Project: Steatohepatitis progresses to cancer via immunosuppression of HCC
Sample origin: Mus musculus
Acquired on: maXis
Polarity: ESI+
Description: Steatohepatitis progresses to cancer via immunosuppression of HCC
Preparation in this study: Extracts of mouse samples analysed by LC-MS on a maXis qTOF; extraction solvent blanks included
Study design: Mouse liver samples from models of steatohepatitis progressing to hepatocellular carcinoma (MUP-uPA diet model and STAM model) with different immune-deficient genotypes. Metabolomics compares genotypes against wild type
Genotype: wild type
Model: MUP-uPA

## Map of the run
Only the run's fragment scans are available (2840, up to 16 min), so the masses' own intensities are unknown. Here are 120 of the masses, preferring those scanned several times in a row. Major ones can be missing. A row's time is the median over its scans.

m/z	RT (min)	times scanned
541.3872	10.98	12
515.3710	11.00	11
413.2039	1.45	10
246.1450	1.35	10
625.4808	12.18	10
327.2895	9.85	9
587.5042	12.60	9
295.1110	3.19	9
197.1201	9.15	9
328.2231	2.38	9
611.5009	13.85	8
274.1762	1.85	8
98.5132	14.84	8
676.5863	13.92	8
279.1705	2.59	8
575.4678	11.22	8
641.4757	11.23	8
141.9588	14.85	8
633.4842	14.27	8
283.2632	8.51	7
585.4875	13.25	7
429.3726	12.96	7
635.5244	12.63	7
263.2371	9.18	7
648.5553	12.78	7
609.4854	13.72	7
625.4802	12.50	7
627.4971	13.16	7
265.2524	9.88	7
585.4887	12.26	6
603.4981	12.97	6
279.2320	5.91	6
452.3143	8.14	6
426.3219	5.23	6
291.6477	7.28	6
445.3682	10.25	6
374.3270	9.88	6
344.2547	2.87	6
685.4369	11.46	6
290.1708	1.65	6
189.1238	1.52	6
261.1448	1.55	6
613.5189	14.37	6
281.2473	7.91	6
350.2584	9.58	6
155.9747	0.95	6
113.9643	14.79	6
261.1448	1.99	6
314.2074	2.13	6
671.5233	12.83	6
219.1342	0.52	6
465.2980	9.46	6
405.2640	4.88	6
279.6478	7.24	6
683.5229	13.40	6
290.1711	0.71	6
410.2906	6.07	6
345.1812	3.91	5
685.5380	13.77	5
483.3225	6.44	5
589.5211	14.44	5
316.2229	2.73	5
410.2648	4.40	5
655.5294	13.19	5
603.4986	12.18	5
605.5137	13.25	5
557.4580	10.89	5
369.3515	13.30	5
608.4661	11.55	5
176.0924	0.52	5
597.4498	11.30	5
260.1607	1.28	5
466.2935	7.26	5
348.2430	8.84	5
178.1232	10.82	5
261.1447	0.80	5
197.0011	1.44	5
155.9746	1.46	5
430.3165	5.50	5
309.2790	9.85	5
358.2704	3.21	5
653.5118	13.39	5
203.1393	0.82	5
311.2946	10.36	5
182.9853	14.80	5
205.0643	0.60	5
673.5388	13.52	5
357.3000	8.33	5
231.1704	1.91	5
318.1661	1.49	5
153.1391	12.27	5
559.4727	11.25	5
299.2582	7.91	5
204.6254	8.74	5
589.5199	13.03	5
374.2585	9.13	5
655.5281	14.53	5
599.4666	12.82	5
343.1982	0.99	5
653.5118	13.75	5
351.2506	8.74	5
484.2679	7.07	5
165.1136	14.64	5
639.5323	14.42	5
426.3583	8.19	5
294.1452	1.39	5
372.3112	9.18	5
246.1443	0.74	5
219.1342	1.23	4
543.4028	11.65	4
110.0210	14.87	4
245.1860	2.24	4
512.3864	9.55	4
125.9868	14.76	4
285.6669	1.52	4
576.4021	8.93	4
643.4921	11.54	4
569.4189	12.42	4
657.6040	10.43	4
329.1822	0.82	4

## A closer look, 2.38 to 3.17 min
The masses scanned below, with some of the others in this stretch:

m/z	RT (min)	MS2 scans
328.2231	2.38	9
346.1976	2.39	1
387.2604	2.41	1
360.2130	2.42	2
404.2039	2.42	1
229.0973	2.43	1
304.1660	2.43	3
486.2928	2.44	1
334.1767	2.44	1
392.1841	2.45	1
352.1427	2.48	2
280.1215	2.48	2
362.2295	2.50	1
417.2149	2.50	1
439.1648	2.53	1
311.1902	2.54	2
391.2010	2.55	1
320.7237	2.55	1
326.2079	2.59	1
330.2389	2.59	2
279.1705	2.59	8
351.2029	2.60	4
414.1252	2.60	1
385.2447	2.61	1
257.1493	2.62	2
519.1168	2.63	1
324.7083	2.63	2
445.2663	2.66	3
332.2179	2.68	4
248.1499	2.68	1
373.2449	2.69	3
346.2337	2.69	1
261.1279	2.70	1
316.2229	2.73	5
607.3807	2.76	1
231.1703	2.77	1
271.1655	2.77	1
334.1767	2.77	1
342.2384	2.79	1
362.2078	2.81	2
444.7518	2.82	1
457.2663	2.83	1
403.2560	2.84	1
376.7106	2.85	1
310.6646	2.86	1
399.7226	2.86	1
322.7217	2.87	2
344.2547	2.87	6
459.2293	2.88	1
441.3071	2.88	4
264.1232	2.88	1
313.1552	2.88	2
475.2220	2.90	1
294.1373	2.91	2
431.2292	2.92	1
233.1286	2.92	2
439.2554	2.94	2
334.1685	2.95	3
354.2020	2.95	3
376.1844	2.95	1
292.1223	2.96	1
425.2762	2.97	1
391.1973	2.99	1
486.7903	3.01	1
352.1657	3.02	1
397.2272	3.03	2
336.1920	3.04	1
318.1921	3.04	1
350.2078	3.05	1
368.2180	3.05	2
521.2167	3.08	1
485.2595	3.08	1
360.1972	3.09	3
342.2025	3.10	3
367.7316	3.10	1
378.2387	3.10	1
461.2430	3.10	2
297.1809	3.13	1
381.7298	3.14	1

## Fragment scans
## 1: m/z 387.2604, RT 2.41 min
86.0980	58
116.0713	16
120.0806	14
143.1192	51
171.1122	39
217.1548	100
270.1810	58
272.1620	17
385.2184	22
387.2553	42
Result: Ion C18H35N4O5+, likely [M+H]+ of C18H34N4O5; structure open. Likely class: Polypeptides.
Fragment ions: m/z 272.1620 C12H22N3O4+; m/z 270.1810 C13H24N3O3+; m/z 217.1548 C10H21N2O3+; m/z 143.1192 C7H15N2O+; m/z 120.0806 C8H10N+; m/z 116.0713 C5H10NO2+

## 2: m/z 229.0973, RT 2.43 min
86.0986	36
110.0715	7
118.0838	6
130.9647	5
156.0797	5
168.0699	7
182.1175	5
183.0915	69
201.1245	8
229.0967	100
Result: Ion C13H13N2O2+, likely [M+H]+ of C13H12N2O2; structure open.
Fragment ions: m/z 229.0967 C13H13N2O2+ precursor; m/z 183.0915 C12H11N2+ (CH2O2 lost)

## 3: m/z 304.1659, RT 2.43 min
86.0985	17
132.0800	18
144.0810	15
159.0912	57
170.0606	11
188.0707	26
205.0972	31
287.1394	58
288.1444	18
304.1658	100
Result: Ion C16H22N3O3+, likely [M+H]+ of C16H21N3O3; structure open. Likely class: Carboxylic acids and derivatives.
Fragment ions: m/z 304.1658 C16H22N3O3+ precursor; m/z 287.1394 C16H19N2O3+ (NH3 lost); m/z 205.0972 C11H13N2O2+ (C5H9NO lost); m/z 188.0707 C11H10NO2+; m/z 170.0606 C11H8NO+; m/z 159.0912 C10H11N2+; m/z 144.0810 C10H10N+
Candidates for C16H21N3O3 [M+H]+, with the chance of each: tryptophylvaline, CC(C)C(NC(=O)C(N)Cc1c[nH]c2ccccc12)C(=O)O: 11%; Val-trp, CC(C)C(N)C(=O)NC(Cc1c[nH]c2ccccc12)C(=O)O: 10%; none of these: 79%

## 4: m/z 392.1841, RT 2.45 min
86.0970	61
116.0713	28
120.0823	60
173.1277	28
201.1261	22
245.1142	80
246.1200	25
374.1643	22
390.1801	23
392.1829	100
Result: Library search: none. Formula: undetermined. By mass alone: 116.0713 C5H10NO2+, 86.0970 C5H12N+. Possible markers: 86.0970 (leucine or isoleucine immonium).

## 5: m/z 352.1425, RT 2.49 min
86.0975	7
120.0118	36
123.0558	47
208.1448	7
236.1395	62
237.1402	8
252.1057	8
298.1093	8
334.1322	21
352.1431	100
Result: Best ion formula, uncertain: C14H26NO7S+. This scan alone may not settle the call.

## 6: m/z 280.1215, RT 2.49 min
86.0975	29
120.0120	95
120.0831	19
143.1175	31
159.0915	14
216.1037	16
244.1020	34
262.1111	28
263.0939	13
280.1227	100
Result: Ion C11H22NO5S+, likely [M+H]+ of C11H21NO5S; structure open. Likely class: Carboxylic acids and derivatives. This scan alone may not settle the call.
Fragment ions: m/z 280.1227 C11H22NO5S+ precursor; m/z 262.1111 C11H20NO4S+ (H2O lost); m/z 244.1020 C11H18NO3S+ (2 H2O lost); m/z 120.0120 C3H6NO2S+; m/z 86.0975 C5H12N+
Candidates for C11H21NO5S [M+H]+, with the chance of each: CCCCCC(O)C(SCC(N)C(=O)O)C(=O)O (in silico): 14%; none of these: 86%

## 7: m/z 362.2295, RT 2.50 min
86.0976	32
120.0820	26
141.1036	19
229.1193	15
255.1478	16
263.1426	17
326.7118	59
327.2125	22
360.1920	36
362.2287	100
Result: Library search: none. Formula: undetermined. By mass alone: 120.0820 C8H10N+. Possible markers: 120.0820 (phenylalanine immonium).

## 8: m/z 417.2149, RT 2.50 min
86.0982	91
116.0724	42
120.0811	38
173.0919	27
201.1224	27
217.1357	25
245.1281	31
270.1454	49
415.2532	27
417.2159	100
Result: Best ion formula, uncertain: C21H29N4O5+. This scan alone may not settle the call.

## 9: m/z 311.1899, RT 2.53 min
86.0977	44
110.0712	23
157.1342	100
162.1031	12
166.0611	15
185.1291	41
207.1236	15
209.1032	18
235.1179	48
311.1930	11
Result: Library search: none. Formula: undetermined. By mass alone: 162.1031 C9H12N3+, 157.1342 C8H17N2O+, 110.0712 C5H8N3+. Possible markers: 110.0712 (histidine immonium).

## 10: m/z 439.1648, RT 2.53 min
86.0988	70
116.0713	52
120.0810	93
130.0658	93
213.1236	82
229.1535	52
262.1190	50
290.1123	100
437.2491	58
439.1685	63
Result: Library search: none. Formula: undetermined. By mass alone: 130.0658 C9H8N+, 120.0810 C8H10N+, 116.0713 C5H10NO2+. Possible markers: 130.0658 (indole methylene), 120.0810 (phenylalanine immonium).

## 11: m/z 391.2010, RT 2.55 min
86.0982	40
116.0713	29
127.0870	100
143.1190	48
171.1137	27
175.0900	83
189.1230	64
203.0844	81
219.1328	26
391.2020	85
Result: Ion C16H31N4O5S+, likely [M+H]+ of C16H30N4O5S; structure open.
Fragment ions: m/z 391.2020 C16H31N4O5S+ precursor; m/z 175.0900 C7H15N2OS+; m/z 171.1137 C8H15N2O2+; m/z 143.1190 C7H15N2O+; m/z 127.0870 C6H11N2O+; m/z 116.0713 C5H10NO2+
Candidates for C16H30N4O5S [M+H]+, with the chance of each: CCC(C)C(NC(=O)CNC(=O)C(CCSC)NC(=O)C(C)N)C(=O)O (in silico): 6%; CCC(C)C(NC(=O)CNC(=O)C(CCSC)NC(=O)CCN)C(=O)O: 6%; none of these: 88%

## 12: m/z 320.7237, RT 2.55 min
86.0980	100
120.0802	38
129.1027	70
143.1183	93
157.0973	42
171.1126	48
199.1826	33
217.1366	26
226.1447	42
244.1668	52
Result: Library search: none. Formula: undetermined.

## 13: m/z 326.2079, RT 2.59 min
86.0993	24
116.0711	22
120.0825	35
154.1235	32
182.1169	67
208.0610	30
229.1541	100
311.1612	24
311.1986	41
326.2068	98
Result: Best ion formula, uncertain: C16H28N3O4+.

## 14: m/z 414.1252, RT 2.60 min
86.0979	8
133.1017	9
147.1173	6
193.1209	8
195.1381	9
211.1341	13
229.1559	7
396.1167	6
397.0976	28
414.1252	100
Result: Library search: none. Formula: undetermined. Precursor loses H2O to 396.1167. By mass alone: 147.1173 C11H15+, 133.1017 C10H13+.

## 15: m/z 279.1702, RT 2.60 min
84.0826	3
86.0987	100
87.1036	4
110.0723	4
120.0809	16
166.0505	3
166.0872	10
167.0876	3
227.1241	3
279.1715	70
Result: Best ion formula, uncertain: C15H23N2O3+.

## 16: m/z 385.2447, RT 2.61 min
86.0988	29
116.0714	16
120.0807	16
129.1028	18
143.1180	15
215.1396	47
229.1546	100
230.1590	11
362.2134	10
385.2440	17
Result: Ion C18H33N4O5+, likely [M+H]+ of C18H32N4O5; structure open.
Fragment ions: m/z 385.2440 C18H33N4O5+ precursor; m/z 229.1546 C11H21N2O3+; m/z 215.1396 C10H19N2O3+; m/z 143.1180 C7H15N2O+; m/z 129.1028 C6H13N2O+; m/z 120.0807 C8H10N+; m/z 116.0714 C5H10NO2+

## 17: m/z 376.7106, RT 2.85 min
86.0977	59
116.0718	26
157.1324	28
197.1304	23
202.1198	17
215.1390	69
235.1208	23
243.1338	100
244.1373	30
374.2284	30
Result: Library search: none. Formula: undetermined. By mass alone: 116.0718 C5H10NO2+.

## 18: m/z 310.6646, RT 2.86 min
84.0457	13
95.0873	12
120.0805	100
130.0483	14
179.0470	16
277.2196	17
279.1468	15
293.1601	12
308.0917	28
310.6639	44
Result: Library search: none. Formula: undetermined.

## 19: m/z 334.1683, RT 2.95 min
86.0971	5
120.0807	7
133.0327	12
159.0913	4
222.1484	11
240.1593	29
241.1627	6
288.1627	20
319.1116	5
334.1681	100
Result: Ion C15H28NO5S+, likely [M+H]+ of C15H27NO5S; structure open. Likely class: Carboxylic acids and derivatives.
Fragment ions: m/z 334.1681 C15H28NO5S+ precursor; m/z 288.1627 C14H26NO3S+ (CH2O2 lost); m/z 240.1593 C13H22NO3+ (C2H6O2S lost); m/z 222.1484 C13H20NO2+; m/z 133.0327 C5H9O2S+; m/z 120.0807 C8H10N+; m/z 86.0971 C5H12N+
Candidates for C15H27NO5S [M+H]+, with the chance of each: CSCCC(NC(=O)CCCCCCCCC(=O)O)C(=O)O (in silico): 16%; none of these: 84%

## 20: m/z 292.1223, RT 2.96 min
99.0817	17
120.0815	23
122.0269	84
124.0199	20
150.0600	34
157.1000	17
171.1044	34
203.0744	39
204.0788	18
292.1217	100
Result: Best ion formula, uncertain: C12H22NO5S+. Likely class: Carboxylic acids and derivatives.
Fragment ions: m/z 292.1217 C12H22NO5S+ precursor; m/z 203.0744 C9H15O3S+ (C3H7NO2 lost); m/z 122.0269 C3H8NO2S+; m/z 120.0815 C8H10N+; m/z 99.0817 C6H11O+

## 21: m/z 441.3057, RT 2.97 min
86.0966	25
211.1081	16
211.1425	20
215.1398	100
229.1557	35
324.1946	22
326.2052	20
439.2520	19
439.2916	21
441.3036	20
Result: Best ion formula, uncertain: C22H41N4O5+. This scan alone may not settle the call.
Fragment ions: m/z 441.3036 C22H41N4O5+ precursor; m/z 229.1557 C11H21N2O3+; m/z 215.1398 C10H19N2O3+; m/z 211.1081 C10H15N2O3+; m/z 86.0966 C5H12N+

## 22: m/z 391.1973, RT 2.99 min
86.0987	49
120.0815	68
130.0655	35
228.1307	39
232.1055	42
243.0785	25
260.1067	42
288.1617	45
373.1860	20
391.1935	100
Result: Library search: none. Formula: undetermined. By mass alone: 130.0655 C9H8N+, 120.0815 C8H10N+. Possible markers: 130.0655 (indole methylene), 120.0815 (phenylalanine immonium).

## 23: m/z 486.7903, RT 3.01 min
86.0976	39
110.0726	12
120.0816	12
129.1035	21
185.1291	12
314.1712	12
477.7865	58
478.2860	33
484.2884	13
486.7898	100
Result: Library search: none. Formula: undetermined. By mass alone: 129.1035 C6H13N2O+, 120.0816 C8H10N+, 86.0976 C5H12N+. Possible markers: 120.0816 (phenylalanine immonium), 86.0976 (leucine or isoleucine immonium).

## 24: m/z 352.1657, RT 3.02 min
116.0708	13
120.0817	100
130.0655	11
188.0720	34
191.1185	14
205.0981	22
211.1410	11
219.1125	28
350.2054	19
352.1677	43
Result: Likely H-phe-trp-oh, NC(Cc1ccccc1)C(=O)NC(Cc1c[nH]c2ccccc12)C(=O)O or a close isomer (C20H21N3O3, [M+H]+). Likely class: Carboxylic acids and derivatives.
Fragment ions: m/z 352.1677 C20H22N3O3+ precursor; m/z 219.1125 C12H15N2O2+; m/z 205.0981 C11H13N2O2+; m/z 191.1185 C11H15N2O+; m/z 188.0720 C11H10NO2+; m/z 130.0655 C9H8N+; m/z 120.0817 C8H10N+; m/z 116.0708 C5H10NO2+

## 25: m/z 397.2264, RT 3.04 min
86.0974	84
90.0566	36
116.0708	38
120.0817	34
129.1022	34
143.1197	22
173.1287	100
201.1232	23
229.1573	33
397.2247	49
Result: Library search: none. Formula: undetermined. By mass alone: 120.0817 C8H10N+, 116.0708 C5H10NO2+, 86.0974 C5H12N+. Possible markers: 120.0817 (phenylalanine immonium), 86.0974 (leucine or isoleucine immonium).

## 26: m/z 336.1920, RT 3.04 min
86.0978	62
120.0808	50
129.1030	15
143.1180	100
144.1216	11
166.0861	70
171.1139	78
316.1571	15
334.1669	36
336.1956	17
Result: Ion C17H26N3O4+, likely [M+H]+ of C17H25N3O4; structure open.
Fragment ions: m/z 336.1956 C17H26N3O4+ precursor; m/z 171.1139 C8H15N2O2+; m/z 166.0861 C9H12NO2+; m/z 143.1180 C7H15N2O+; m/z 129.1030 C6H13N2O+; m/z 120.0808 C8H10N+
Candidates for C17H25N3O4 [M+H]+, with the chance of each: Gly-Leu-Phe, CC(C)CC(NC(=O)CN)C(=O)NC(Cc1ccccc1)C(=O)O: 19%; Leu-Gly-Phe, CC(C)CC(N)C(=O)NCC(=O)NC(Cc1ccccc1)C(=O)O: 5%; Val-Ala-Phe, CC(NC(=O)C(N)C(C)C)C(=O)NC(Cc1ccccc1)C(=O)O: 4%; none of these: 72%

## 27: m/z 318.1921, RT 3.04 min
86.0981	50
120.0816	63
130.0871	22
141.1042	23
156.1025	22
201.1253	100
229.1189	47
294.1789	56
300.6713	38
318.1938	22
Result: Best ion formula, uncertain: C15H28NO6+. The call may need more than this one scan. Some main peaks are unassigned, so the spectrum may be mixed.

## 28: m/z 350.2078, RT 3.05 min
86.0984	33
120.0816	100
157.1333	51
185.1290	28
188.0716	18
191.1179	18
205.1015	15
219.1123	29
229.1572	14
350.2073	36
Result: Best ion formula, uncertain: C18H28N3O4+.
Fragment ions: m/z 350.2073 C18H28N3O4+ precursor; m/z 229.1572 C14H19N3+•; m/z 205.1015 C16H13+; m/z 191.1179 C11H15N2O+; m/z 188.0716 C11H10NO2+; m/z 185.1290 C9H17N2O2+; m/z 157.1333 C8H17N2O+; m/z 120.0816 C8H10N+
Candidates for C18H27N3O4 [M+H]+, with the chance of each: Ala-Leu-Phe, CC(C)CC(NC(=O)C(C)N)C(=O)NC(Cc1ccccc1)C(=O)O: 14%; Leu-Ala-Phe, CC(C)CC(N)C(=O)NC(C)C(=O)NC(Cc1ccccc1)C(=O)O: 7%; Ala-Phe-Leu, CC(C)CC(NC(=O)C(Cc1ccccc1)NC(=O)C(C)N)C(=O)O: 7%; Ala-Ile-Phe, CCC(C)C(NC(=O)C(C)N)C(=O)NC(Cc1ccccc1)C(=O)O: 6%; Ala-Phe-Ile, CCC(C)C(NC(=O)C(Cc1ccccc1)NC(=O)C(C)N)C(=O)O: 5%; none of these: 61%

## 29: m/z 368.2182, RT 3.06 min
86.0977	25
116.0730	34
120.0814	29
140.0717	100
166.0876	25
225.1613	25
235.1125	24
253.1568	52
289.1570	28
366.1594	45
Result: Best ion formula, uncertain: C18H30N3O5+.
Fragment ions: m/z 289.1570 C16H21N2O3+; m/z 253.1568 C13H21N2O3+; m/z 235.1125 C17H15O+; m/z 225.1613 C12H21N2O2+; m/z 166.0876 C9H12NO2+; m/z 140.0717 C7H10NO2+; m/z 120.0814 C8H10N+; m/z 86.0977 C5H12N+
Candidates, with the chance of each: CC(=O)N1CCCC1C(=O)NC(CC(C)C)C(=O)N1CCCC1C(=O)O as [M+H]+ (in silico): 5%; CCC(C)C(NC(=O)C1CCCN1C(C)=O)C(=O)N1CCCC1C(=O)O as [M+H]+ (in silico): 5%; [propylamino-3-hydroxy-butan-1,4-dionyl]-isoleucyl-proline, CCCNC(=O)C(O)CC(=O)NC(C(=O)N1CCCC1C(=O)O)C(C)CC as [M+H-H2O]+: 4%; none of these: 86%

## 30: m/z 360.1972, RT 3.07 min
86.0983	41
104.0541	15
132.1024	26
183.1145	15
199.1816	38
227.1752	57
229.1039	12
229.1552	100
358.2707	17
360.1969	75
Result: Best ion formula, uncertain: C16H30N3O4S+. This scan alone may not settle the call.
Fragment ions: m/z 360.1969 C16H30N3O4S+ precursor; m/z 229.1552 C11H21N2O3+; m/z 227.1752 C12H23N2O2+; m/z 199.1816 C11H23N2O+; m/z 132.1024 C6H14NO2+; m/z 104.0541 C4H10NS+
Candidates for C16H29N3O4S [M+H]+, with the chance of each: Met-Pro-Ile, CCC(C)C(NC(=O)C1CCCN1C(=O)C(N)CCSC)C(=O)O: 24%; Met-Pro-Leu, CSCCC(N)C(=O)N1CCCC1C(=O)NC(CC(C)C)C(=O)O: 5%; none of these: 71%

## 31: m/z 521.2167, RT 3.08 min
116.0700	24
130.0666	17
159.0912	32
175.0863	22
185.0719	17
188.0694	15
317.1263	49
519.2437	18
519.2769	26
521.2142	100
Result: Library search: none. Formula: undetermined.

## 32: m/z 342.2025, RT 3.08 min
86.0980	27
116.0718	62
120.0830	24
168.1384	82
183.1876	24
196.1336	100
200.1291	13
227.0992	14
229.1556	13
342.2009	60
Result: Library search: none. Tentative formulas, best first: C16H28N3O5+, score 0.11. By mass alone: 116.0718 C5H10NO2+.

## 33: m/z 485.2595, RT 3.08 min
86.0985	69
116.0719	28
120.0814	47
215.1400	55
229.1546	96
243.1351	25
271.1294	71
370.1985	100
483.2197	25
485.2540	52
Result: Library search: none. Formula: undetermined. By mass alone: 120.0814 C8H10N+. Possible markers: 120.0814 (phenylalanine immonium).

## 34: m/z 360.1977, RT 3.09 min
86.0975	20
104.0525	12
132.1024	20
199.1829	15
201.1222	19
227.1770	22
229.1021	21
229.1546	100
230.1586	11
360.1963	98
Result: Ion C16H30N3O4S+, likely [M+H]+ of C16H29N3O4S; structure open.
Fragment ions: m/z 360.1963 C16H30N3O4S+ precursor; m/z 229.1546 C11H21N2O3+; m/z 229.1021 C10H17N2O2S+; m/z 227.1770 C12H23N2O2+; m/z 132.1024 C6H14NO2+; m/z 104.0525 C4H10NS+; m/z 86.0975 C5H12N+
Candidates for C16H29N3O4S [M+H]+, with the chance of each: Met-Pro-Ile, CCC(C)C(NC(=O)C1CCCN1C(=O)C(N)CCSC)C(=O)O: 16%; Met-Pro-Leu, CSCCC(N)C(=O)N1CCCC1C(=O)NC(CC(C)C)C(=O)O: 5%; none of these: 79%

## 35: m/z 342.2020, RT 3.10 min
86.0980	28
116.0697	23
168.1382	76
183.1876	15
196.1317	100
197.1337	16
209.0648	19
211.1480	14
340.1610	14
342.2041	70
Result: Best ion formula, uncertain: C16H28N3O5+. The call may need more than this one scan.

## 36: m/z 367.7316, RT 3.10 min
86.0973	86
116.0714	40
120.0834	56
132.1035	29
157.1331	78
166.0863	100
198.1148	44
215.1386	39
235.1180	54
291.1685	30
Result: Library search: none. Formula: undetermined. By mass alone: 116.0714 C5H10NO2+, 86.0973 C5H12N+. Possible markers: 86.0973 (leucine or isoleucine immonium).

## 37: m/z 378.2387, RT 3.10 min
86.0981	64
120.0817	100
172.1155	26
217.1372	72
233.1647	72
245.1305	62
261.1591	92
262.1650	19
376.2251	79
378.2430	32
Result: Best ion formula, uncertain: C20H32N3O4+. This scan alone may not settle the call.

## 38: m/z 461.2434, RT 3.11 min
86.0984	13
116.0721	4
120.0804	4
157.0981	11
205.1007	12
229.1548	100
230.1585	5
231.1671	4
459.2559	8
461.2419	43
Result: Ion C20H37N4O6S+, likely [M+H]+ of C20H36N4O6S; structure open. Likely class: Carboxylic acids and derivatives.
Fragment ions: m/z 461.2419 C20H37N4O6S+ precursor; m/z 229.1548 C11H21N2O3+; m/z 205.1007 C8H17N2O2S+; m/z 157.0981 C7H13N2O2+; m/z 120.0804 C8H10N+
Candidates for C20H36N4O6S [M+H]+, with the chance of each: CCC(C)C(NC(=O)C1CCCN1C(=O)C(CCSC)NC(=O)C(N)C(C)O)C(=O)O (in silico): 13%; CSCCC(NC(=O)C(N)C(C)O)C(=O)N1CCCC1C(=O)NC(CC(C)C)C(=O)O (in silico): 6%; none of these: 81%

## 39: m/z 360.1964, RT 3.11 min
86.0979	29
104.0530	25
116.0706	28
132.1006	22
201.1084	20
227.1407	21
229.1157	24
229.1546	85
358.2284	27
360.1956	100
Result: Best ion formula, uncertain: C16H30N3O4S+. This scan alone may not settle the call.
Fragment ions: m/z 360.1956 C16H30N3O4S+ precursor; m/z 229.1546 C11H21N2O3+; m/z 227.1407 C11H19N2O3+; m/z 116.0706 C5H10NO2+; m/z 104.0530 C4H10NS+
Candidates for C16H29N3O4S [M+H]+, with the chance of each: Met-Pro-Ile, CCC(C)C(NC(=O)C1CCCN1C(=O)C(N)CCSC)C(=O)O: 24%; Met-Pro-Leu, CSCCC(N)C(=O)N1CCCC1C(=O)NC(CC(C)C)C(=O)O: 5%; none of these: 71%

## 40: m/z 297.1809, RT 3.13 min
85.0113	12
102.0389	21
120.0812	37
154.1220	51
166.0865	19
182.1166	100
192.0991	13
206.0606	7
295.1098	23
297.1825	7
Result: Composition C15H25N2O4+; not identified further. This scan alone may not settle the call.

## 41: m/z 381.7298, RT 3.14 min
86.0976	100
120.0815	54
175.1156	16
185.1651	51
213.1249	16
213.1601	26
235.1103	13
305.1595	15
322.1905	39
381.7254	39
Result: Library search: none. Formula: undetermined. By mass alone: 120.0815 C8H10N+. Possible markers: 120.0815 (phenylalanine immonium).

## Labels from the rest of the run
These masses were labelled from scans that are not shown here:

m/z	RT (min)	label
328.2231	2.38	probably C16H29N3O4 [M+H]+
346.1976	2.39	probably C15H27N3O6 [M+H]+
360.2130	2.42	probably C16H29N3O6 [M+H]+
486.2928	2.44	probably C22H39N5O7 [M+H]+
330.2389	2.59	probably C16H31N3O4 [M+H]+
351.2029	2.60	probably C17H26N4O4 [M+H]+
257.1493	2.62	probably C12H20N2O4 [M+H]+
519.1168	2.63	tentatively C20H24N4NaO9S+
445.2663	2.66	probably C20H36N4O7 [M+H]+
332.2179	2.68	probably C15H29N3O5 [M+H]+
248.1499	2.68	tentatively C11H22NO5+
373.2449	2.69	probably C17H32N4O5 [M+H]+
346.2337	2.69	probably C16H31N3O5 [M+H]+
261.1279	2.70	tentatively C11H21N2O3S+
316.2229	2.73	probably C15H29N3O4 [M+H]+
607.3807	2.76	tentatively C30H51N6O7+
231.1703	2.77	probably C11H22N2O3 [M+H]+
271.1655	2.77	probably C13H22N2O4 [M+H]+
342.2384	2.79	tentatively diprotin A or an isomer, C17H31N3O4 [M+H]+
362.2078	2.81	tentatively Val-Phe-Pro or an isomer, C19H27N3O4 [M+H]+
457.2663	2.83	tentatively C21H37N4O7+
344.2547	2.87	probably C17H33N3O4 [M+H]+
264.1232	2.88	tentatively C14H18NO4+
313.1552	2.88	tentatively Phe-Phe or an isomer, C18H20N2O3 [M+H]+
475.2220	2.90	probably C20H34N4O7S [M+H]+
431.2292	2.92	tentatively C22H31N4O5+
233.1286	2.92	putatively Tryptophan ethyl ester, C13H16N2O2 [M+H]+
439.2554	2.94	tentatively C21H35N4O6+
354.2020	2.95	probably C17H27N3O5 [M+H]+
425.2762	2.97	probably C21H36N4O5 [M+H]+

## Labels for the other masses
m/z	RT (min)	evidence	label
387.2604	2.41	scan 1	probably C18H34N4O5 [M+H]+
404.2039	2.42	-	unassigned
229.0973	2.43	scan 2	probably C13H12N2O2 [M+H]+
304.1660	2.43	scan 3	probably C16H21N3O3 [M+H]+
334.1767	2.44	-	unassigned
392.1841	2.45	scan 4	unassigned
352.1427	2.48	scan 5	tentatively C14H26NO7S+
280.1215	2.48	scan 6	probably C11H21NO5S [M+H]+
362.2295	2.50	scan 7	unassigned
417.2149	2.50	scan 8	tentatively C21H29N4O5+
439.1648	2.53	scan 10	unassigned
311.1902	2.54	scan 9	unassigned
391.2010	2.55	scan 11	probably C16H30N4O5S [M+H]+
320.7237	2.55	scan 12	unassigned
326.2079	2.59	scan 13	tentatively C16H28N3O4+
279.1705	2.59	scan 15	tentatively C15H23N2O3+
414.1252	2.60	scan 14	unassigned
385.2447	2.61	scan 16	probably C18H32N4O5 [M+H]+
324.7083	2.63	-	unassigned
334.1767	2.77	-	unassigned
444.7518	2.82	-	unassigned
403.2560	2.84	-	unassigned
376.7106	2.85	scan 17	unassigned
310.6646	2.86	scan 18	unassigned
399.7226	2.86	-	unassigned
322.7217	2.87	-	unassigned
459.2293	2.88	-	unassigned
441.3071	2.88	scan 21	tentatively C22H41N4O5+
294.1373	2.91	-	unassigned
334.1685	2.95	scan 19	probably C15H27NO5S [M+H]+
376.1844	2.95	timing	probably [M+Na]+ of the molecule that gives 354.2020 (C17H27N3O5)
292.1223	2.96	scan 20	tentatively C12H22NO5S+
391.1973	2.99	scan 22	unassigned
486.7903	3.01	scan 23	unassigned
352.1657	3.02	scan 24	likely H-phe-trp-oh or an isomer, C20H21N3O3 [M+H]+
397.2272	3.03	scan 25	unassigned
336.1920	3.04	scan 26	probably C17H25N3O4 [M+H]+
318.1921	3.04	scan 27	tentatively C15H28NO6+ (the spectrum may be mixed)
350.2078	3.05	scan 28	tentatively C18H28N3O4+
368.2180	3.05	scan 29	tentatively C18H30N3O5+
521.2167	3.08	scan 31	unassigned
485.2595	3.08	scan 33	unassigned
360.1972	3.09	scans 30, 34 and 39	probably C16H29N3O4S [M+H]+
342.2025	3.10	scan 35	tentatively C16H28N3O5+
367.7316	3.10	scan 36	unassigned
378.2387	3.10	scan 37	tentatively C20H32N3O4+
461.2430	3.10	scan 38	probably C20H36N4O6S [M+H]+
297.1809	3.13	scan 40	probably C15H25N2O4+
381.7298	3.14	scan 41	unassigned

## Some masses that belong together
- At 2.95 min, 2 masses probably come from one molecule, C17H27N3O5: 354.2020 [M+H]+ and 376.1844 [M+Na]+.